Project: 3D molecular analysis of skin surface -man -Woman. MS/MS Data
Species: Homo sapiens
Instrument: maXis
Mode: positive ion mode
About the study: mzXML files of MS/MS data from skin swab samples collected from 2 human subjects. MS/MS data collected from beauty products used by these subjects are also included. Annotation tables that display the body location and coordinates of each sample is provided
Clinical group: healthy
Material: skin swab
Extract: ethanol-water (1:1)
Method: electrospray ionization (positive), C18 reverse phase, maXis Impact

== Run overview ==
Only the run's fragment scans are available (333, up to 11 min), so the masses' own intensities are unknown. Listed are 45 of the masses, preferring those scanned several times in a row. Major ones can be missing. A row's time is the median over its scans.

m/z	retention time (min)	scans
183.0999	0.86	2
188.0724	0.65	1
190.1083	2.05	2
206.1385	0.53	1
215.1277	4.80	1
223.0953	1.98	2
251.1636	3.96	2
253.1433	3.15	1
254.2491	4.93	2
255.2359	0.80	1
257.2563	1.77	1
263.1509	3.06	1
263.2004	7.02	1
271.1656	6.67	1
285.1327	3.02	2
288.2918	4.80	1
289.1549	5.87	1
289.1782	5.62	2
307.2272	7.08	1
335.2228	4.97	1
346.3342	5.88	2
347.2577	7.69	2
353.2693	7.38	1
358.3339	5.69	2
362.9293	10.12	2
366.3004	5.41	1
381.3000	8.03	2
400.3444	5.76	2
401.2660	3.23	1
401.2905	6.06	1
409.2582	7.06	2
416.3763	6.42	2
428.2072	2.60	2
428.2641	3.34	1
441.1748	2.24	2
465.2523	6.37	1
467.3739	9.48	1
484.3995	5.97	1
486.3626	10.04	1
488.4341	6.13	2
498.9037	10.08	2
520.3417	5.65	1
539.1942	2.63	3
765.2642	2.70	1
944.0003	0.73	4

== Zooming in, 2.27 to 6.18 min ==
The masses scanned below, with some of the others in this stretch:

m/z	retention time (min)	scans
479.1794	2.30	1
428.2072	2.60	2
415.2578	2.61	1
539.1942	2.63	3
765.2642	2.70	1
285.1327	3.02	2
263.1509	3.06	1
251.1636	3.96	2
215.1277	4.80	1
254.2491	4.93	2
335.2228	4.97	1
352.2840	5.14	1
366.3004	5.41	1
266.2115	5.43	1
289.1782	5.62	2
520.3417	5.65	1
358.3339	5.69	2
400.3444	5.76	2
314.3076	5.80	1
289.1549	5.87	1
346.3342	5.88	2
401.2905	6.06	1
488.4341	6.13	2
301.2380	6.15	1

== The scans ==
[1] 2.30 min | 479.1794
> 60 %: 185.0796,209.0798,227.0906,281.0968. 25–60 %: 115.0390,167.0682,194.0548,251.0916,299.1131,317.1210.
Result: Best ion formula, uncertain: C20H31O13+.

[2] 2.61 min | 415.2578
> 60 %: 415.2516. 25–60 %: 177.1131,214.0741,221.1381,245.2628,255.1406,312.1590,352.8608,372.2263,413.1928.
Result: Best ion formula, uncertain: C18H39O10+. This scan alone may not settle the call. Much of the strong signal is not assigned to this ion.

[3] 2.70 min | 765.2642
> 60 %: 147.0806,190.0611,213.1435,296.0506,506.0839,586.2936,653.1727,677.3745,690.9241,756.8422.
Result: Best ion formula, uncertain: C34H46NaO18+. This ion alone may not settle the call. Confidence 0.62.
Peak assignments:
- 147.0806 C10H11O+

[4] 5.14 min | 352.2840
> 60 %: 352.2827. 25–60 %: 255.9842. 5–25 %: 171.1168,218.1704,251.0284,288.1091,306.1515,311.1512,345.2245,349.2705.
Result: Best ion formula, uncertain: C19H39NNaO3+. This ion alone may not settle the call.

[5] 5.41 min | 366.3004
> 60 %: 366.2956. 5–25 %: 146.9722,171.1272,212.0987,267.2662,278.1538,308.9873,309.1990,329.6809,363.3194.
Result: Best ion formula, uncertain: C20H41NNaO3+. This ion alone may not settle the call. Much of the strong signal is not assigned to this ion.

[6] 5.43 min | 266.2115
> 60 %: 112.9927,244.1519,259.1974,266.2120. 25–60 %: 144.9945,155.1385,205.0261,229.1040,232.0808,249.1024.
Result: Best ion formula, uncertain: C14H29NNaO2+. This ion alone may not settle the call. Much of the strong signal is not assigned to this ion.

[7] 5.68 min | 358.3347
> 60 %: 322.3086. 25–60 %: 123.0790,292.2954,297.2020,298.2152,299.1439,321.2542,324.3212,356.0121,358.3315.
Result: Best ion formula, uncertain: C21H44NO3+. This scan alone may not settle the call. Much of the strong signal is not assigned to this ion.

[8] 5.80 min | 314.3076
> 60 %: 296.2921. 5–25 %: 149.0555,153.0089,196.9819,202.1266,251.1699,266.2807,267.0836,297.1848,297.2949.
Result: Best ion formula, uncertain: C19H40NO2+. This scan alone may not settle the call. Confidence 0.80.
Peak assignments:
- 296.2921 C19H38NO+

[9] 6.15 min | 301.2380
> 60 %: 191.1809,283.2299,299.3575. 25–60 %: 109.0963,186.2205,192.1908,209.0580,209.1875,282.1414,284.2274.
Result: A weak lead: MG 14:1, C17H32O4, [M+H]+. Much of the strong signal is not assigned to this ion.

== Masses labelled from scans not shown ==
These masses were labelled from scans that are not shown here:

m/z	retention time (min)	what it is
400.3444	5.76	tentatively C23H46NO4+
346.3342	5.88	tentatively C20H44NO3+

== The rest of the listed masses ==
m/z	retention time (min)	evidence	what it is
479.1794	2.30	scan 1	tentatively C20H31O13+
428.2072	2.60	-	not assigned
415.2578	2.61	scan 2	tentatively C18H39O10+ (the spectrum may be mixed)
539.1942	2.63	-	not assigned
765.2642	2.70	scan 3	tentatively C34H46NaO18+
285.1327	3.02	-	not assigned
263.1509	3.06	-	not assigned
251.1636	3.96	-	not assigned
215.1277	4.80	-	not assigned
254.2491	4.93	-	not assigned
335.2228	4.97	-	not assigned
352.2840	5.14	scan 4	tentatively C19H39NNaO3+
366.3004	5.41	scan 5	tentatively C20H41NNaO3+ (the spectrum may be mixed)
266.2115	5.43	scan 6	tentatively C14H29NNaO2+ (the spectrum may be mixed)
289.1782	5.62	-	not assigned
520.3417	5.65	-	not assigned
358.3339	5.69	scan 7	tentatively C21H44NO3+ (the spectrum may be mixed)
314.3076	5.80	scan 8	tentatively C19H40NO2+
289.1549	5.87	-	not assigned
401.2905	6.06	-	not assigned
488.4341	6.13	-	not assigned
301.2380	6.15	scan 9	tentatively MG 14:1, C17H32O4 [M+H]+ (the spectrum may be mixed)